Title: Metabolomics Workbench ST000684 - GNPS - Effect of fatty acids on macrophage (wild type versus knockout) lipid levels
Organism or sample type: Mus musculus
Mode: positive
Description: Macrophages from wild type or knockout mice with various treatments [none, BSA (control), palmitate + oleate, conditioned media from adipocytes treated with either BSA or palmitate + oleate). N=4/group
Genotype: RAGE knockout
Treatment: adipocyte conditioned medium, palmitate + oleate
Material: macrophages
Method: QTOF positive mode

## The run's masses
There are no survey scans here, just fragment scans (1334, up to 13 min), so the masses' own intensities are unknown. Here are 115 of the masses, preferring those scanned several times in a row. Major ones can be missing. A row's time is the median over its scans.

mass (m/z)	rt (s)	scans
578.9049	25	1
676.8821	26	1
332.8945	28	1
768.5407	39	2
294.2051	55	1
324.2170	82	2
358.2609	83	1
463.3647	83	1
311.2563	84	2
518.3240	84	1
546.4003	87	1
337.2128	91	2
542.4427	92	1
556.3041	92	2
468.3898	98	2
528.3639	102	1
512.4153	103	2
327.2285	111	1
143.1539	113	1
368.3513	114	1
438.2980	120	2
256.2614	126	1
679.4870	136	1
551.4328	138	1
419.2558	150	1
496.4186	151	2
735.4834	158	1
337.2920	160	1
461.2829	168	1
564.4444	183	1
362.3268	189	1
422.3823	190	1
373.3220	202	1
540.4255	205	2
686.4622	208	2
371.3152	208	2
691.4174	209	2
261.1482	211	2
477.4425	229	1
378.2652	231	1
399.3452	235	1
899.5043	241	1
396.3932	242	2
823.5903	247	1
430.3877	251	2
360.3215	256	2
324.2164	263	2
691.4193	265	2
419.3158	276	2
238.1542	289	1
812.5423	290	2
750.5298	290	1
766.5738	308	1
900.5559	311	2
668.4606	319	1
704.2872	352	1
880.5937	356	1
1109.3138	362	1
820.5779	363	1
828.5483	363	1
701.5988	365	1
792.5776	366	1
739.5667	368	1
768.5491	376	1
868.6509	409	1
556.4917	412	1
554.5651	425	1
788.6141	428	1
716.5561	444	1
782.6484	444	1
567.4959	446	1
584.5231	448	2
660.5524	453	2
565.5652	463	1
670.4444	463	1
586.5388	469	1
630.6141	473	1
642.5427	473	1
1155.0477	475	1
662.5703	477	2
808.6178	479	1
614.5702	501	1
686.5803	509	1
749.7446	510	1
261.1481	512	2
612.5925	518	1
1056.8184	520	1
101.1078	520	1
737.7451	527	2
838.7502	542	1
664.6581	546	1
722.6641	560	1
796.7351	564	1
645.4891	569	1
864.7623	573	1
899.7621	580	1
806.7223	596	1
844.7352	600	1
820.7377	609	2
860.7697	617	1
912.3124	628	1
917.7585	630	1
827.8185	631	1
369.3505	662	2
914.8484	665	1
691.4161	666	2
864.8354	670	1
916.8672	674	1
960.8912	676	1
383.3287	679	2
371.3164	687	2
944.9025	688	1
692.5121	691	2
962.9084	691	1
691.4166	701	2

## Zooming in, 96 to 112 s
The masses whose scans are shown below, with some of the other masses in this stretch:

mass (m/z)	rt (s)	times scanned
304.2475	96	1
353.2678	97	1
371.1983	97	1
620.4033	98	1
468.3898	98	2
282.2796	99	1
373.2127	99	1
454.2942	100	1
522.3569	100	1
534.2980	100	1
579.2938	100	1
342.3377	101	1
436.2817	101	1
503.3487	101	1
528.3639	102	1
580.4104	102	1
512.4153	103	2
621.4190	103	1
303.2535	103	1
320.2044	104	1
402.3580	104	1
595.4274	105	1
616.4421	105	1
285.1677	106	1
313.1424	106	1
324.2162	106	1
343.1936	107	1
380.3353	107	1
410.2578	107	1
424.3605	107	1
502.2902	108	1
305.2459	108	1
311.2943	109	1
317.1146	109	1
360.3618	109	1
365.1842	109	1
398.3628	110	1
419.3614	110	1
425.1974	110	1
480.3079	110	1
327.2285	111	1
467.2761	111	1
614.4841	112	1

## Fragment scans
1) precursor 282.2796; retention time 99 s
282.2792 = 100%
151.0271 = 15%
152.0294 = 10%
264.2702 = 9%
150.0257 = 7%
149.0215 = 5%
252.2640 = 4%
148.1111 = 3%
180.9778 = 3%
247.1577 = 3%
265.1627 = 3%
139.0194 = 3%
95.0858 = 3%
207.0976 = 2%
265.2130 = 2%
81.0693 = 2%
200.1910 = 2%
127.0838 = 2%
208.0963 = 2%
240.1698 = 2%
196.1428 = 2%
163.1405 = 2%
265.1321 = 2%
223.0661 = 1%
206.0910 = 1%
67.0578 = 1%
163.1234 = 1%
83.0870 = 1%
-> Tentative composition C18H36NO+. May be an in-source fragment.

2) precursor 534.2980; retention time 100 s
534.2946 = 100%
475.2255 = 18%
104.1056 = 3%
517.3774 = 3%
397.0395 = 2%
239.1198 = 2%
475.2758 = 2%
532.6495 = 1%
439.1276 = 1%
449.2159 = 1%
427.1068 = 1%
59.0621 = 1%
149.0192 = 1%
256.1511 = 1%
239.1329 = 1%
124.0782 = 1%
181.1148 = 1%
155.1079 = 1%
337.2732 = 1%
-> Neutral losses: C3H9N to 475.2255. Small ions: 104.1056 C5H14NO+. No formula scored well. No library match.

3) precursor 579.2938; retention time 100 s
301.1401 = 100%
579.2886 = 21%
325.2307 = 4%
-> Tentative composition C32H44NaO8+. This scan alone may not settle the call.
Peaks:
579.2886: precursor
301.1401: C16H22NaO4+

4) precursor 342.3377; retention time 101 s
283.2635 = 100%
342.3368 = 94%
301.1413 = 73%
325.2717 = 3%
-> Tentatively hexadecanoylcholine, CCCCCCCCCCCCCCCC(=O)OCC[N+](C)(C)C or a related isomer (C21H44NO2, [M]+). Class: Organonitrogen compounds.
Peaks:
342.3368: precursor
283.2635: C18H35O2+ (loss of C3H9N)

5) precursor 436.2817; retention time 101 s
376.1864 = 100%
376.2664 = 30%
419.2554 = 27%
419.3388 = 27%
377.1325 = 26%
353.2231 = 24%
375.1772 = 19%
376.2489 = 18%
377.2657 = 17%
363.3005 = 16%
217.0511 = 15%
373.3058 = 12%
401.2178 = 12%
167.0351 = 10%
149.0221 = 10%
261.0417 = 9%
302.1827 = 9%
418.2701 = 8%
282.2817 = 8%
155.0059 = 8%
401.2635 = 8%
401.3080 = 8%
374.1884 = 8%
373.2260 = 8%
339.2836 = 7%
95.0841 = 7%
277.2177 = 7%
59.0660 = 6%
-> The ion is C21H43NO6P+. Another ion of the same compound would help confirm this.

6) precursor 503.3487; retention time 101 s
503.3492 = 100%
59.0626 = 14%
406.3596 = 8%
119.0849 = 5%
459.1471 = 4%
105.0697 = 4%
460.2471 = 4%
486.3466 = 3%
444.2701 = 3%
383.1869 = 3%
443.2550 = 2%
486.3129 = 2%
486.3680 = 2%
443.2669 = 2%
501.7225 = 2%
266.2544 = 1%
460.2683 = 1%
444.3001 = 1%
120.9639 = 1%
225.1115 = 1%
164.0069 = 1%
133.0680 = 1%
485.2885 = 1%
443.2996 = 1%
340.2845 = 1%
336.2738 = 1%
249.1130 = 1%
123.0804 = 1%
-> Small ions: 119.0849 C9H11+, 105.0697 C8H9+. No formula scored well. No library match.

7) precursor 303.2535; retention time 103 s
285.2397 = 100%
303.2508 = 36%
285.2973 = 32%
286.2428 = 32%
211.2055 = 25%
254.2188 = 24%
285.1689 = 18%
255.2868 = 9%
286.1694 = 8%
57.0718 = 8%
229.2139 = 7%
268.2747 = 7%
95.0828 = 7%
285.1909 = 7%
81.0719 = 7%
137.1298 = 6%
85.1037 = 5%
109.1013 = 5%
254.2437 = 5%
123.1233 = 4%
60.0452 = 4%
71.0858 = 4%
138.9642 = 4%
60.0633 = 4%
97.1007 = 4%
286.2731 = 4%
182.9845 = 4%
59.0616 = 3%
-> A weak lead: MG 14:0, C17H34O4, [M+H]+.
Peaks:
303.2508: precursor
285.2397: C17H33O3+ (loss of H2O)
229.2139: C14H29O2+ (loss of C3H6O2)
211.2055: C14H27O+ (loss of C3H8O3)
109.1013: C8H13+

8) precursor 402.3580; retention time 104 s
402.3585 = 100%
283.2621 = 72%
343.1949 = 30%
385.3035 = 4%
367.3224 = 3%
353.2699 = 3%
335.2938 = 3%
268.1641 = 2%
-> Tentative composition C23H48NO4+. This scan alone may not settle the call.
Peaks:
402.3585: precursor
367.3224: C23H43O3+ (loss of H2O + NH3)
283.2621: C18H35O2+

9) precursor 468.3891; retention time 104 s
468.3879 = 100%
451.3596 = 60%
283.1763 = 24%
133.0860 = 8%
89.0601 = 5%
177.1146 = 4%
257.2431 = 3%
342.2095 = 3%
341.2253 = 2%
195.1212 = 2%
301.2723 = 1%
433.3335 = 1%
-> Tentatively Hexaethylene glycol monododecyl ether, CCCCCCCCCCCCOCCOCCOCCOCCOCCOCCO or a related isomer (C24H50O7, [M+NH4]+). Class: Organooxygen compounds.
Possible structures for C24H50O7 [M+NH4]+ (probability):
Hexaethylene glycol monododecyl ether, CCCCCCCCCCCCOCCOCCOCCOCCOCCOCCO 0.35
CCCCCCCCCCC(C)OCCOCCOCCOCCOCCOCCO (in silico) 0.04
CCCCCCCC(CCCC)OCCOCCOCCOCCOCCOCCO 0.03
other 0.58
Peaks:
468.3879: precursor
451.3596: C24H51O7+ (loss of NH3)
283.1763: C12H27O7+

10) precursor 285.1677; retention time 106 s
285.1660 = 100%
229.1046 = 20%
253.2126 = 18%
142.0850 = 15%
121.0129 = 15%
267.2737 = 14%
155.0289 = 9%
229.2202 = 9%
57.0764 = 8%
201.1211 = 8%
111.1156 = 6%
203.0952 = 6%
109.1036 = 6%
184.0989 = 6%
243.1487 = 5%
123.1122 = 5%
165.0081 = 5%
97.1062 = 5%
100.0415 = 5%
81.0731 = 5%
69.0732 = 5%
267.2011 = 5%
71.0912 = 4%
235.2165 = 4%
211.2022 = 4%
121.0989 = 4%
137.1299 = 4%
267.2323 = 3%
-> Neutral losses: C4H8 to 229.1046. Small ions: 111.1156 C8H15+. No formula scored well. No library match.

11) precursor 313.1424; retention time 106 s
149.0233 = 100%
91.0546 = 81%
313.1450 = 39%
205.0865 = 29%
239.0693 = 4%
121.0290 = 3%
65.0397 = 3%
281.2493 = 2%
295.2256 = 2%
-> Likely Benzyl butyl phthalate, CCCCOC(=O)c1ccccc1C(=O)OCc1ccccc1 or a close isomer (C19H20O4, [M+H]+). Class: Benzene and substituted derivatives.
Possible structures for C19H20O4 [M+H]+ (probability):
Benzyl butyl phthalate, CCCCOC(=O)c1ccccc1C(=O)OCc1ccccc1 0.45
other 0.55
Peaks:
313.1450: precursor
239.0693: C15H11O3+ (loss of C4H10O)
205.0865: C12H13O3+
149.0233: C8H5O3+
91.0546: C7H7+

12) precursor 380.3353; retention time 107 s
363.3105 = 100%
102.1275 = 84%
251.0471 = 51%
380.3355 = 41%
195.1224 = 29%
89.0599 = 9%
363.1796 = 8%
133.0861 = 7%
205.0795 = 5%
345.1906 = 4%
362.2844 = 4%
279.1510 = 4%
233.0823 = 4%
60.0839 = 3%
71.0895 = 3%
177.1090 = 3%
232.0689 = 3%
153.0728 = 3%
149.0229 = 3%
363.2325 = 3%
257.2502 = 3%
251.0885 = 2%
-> The ion is C20H46NO5+. Class: Organooxygen compounds.
Peaks:
380.3355: precursor
363.3105: C20H43O5+ (loss of NH3)
195.1224: C8H19O5+

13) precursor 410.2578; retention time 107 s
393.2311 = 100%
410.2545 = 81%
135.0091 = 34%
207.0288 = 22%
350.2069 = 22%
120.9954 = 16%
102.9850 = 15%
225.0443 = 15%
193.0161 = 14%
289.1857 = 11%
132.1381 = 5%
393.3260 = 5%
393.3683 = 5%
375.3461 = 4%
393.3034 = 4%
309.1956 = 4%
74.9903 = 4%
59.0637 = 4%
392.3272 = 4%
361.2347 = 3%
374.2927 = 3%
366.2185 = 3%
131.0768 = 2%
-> Neutral losses: NH3 to 393.2311. Small ions: 132.1381 C7H18NO+. No formula scored well. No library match.

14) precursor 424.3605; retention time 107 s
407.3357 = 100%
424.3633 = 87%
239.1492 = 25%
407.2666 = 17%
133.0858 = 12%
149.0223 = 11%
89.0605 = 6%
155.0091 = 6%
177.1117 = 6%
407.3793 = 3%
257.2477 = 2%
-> Likely Laureth-5, CCCCCCCCCCCCOCCOCCOCCOCCOCCO or a close isomer (C22H46O6, [M+NH4]+). Class: Organooxygen compounds.
Possible structures for C22H46O6 [M+NH4]+ (probability):
Laureth-5, CCCCCCCCCCCCOCCOCCOCCOCCOCCO 0.44
CCCCCCCCCCC(C)OCCOCCOCCOCCOCCO 0.04
other 0.52
Peaks:
424.3633: precursor
407.3357: C22H47O6+ (loss of NH3)
239.1492: C10H23O6+

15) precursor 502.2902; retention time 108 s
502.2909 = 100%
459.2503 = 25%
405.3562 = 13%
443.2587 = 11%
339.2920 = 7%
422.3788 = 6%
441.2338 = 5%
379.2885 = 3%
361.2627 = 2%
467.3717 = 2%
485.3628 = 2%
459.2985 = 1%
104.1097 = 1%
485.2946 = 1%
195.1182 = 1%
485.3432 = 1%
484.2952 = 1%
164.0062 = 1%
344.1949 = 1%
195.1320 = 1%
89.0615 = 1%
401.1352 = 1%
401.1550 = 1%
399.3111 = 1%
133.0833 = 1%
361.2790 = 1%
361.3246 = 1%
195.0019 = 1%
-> Tentative composition C23H46NNaO7P+. This scan alone may not settle the call.

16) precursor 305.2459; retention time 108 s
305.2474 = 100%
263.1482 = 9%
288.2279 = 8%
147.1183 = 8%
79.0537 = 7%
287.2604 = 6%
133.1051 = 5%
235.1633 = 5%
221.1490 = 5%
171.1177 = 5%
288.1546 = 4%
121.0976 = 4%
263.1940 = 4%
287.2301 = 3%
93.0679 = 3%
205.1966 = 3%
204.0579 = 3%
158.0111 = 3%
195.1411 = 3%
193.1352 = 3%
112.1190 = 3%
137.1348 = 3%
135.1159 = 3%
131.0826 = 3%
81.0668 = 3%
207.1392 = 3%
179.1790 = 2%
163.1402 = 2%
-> Tentative composition C20H33O2+.

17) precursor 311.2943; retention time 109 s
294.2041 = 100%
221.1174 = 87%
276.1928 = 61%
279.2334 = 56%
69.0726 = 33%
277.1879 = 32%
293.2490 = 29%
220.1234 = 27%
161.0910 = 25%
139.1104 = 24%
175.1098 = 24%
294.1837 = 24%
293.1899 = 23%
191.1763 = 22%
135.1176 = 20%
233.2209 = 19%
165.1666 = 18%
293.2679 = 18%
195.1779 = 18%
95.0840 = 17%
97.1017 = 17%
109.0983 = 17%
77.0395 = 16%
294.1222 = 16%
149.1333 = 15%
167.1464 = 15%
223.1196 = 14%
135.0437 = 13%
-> Tentative composition C20H39O2+.

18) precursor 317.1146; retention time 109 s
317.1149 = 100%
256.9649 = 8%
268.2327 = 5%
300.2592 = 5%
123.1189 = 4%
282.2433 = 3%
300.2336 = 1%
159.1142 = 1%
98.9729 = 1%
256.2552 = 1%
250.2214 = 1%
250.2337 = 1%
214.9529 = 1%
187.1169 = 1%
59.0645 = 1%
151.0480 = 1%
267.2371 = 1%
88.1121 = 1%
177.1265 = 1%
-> Tentative composition C16H22KO4+. Another ion of the same compound would help confirm this.

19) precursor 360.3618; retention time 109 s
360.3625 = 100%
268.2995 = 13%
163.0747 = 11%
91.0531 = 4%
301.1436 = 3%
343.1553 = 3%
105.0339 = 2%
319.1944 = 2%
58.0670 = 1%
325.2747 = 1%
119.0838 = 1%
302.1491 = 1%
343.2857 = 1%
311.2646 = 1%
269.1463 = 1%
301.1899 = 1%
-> Cetalkonium, CCCCCCCCCCCCCCCC[N+](C)(C)Cc1ccccc1 or a close isomer (C25H46N, [M]+).

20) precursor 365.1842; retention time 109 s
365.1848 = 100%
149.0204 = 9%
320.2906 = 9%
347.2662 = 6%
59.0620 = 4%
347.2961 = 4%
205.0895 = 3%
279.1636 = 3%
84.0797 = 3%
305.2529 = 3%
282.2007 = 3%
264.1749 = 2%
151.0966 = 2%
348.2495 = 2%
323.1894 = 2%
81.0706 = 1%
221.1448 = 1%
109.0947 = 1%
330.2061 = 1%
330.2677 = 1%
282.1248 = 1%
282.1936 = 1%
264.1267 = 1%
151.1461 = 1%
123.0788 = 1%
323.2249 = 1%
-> Small ions: 84.0797 C5H10N+, 81.0706 C6H9+. No formula scored well. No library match.

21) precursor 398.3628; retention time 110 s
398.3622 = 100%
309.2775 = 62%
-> The ion is C24H48NO3+. Class: Fatty Acyls.
Possible structures for C24H48NO3 [M]+ (probability):
CCCCCCCCC=CCCCCCCCC(=O)OCC[N+](C)(C)CCO 0.29
other 0.71
Peaks:
398.3622: precursor
309.2775: C20H37O2+ (loss of C4H11NO)

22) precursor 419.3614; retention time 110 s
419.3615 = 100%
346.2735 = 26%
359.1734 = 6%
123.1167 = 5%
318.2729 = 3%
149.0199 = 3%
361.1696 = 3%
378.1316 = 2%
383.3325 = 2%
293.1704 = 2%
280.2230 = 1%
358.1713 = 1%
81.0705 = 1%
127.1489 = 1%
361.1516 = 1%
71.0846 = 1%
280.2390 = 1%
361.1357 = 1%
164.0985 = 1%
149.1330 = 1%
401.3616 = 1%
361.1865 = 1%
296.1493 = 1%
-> Tentative composition C26H47N2O2+.
Possible structures for C26H46N2O2 [M+H]+ (probability):
CCCCCCCCCCCCC1=CC(=O)CN(C2CC(C)(C)NC(C)(C)C2)C1=O 0.21
other 0.79
Peaks:
419.3615: precursor
346.2735: C22H36NO2+ (loss of C4H11N)
127.1489: C9H19+
123.1167: C9H15+
81.0705: C6H9+

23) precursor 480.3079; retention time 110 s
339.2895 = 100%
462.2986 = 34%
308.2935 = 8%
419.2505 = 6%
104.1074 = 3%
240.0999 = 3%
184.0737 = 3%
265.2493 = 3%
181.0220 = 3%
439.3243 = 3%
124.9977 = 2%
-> lysophosphatidylethanolamine; LPE 18:1; C23H46NO7P; [M+H]+. Double-bond position and branching are not determined.
Peaks:
462.2986: C23H45NO6P+ (loss of H2O)
339.2895: C21H39O3+
308.2935: C20H38NO+

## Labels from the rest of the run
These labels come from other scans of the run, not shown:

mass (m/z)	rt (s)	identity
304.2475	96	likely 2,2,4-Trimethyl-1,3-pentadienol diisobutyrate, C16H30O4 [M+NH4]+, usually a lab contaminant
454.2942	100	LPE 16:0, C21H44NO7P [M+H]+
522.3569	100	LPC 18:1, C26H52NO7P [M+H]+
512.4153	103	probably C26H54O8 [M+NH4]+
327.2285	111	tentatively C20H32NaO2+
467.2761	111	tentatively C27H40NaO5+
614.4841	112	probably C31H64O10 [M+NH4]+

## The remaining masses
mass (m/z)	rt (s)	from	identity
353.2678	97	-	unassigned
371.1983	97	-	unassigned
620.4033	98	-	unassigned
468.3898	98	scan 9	tentatively Hexaethylene glycol monododecyl ether or an isomer, C24H50O7 [M+NH4]+, usually a lab contaminant
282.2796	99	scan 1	tentatively C18H36NO+
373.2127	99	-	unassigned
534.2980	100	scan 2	unassigned
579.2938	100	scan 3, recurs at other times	tentatively C32H44NaO8+ (perhaps background, or a peak's tail)
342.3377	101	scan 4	tentatively hexadecanoylcholine or an isomer, C21H44NO2 [M]+
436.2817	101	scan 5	probably C21H43NO6P+
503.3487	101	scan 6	unassigned
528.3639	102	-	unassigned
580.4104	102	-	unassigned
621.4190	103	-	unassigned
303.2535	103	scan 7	tentatively MG 14:0, C17H34O4 [M+H]+
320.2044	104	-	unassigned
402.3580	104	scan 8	tentatively C23H48NO4+
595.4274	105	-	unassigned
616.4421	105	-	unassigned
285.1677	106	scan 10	unassigned
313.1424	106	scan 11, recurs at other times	likely Benzyl butyl phthalate or an isomer, C19H20O4 [M+H]+, usually a lab contaminant (perhaps background, or a peak's tail)
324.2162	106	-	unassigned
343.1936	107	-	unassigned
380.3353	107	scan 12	C20H46NO5+
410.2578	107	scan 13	unassigned
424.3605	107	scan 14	likely Laureth-5 or an isomer, C22H46O6 [M+NH4]+, usually a lab contaminant
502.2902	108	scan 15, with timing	probably [M+Na]+ of the molecule that gives 480.3079 (LPE 18:1)
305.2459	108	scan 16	tentatively C20H33O2+
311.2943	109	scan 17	tentatively C20H39O2+
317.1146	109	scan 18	tentatively C16H22KO4+
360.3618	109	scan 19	likely Cetalkonium or an isomer, C25H46N [M]+, usually a lab contaminant
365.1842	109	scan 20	unassigned
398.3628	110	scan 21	C24H48NO3+
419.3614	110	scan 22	tentatively C26H47N2O2+
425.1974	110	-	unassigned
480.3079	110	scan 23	LPE 18:1, C23H46NO7P [M+H]+

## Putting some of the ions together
- At 110 s, 2 masses probably come from one molecule, LPE 18:1 (C23H46NO7P): 480.3079 [M+H]+ and 502.2902 [M+Na]+.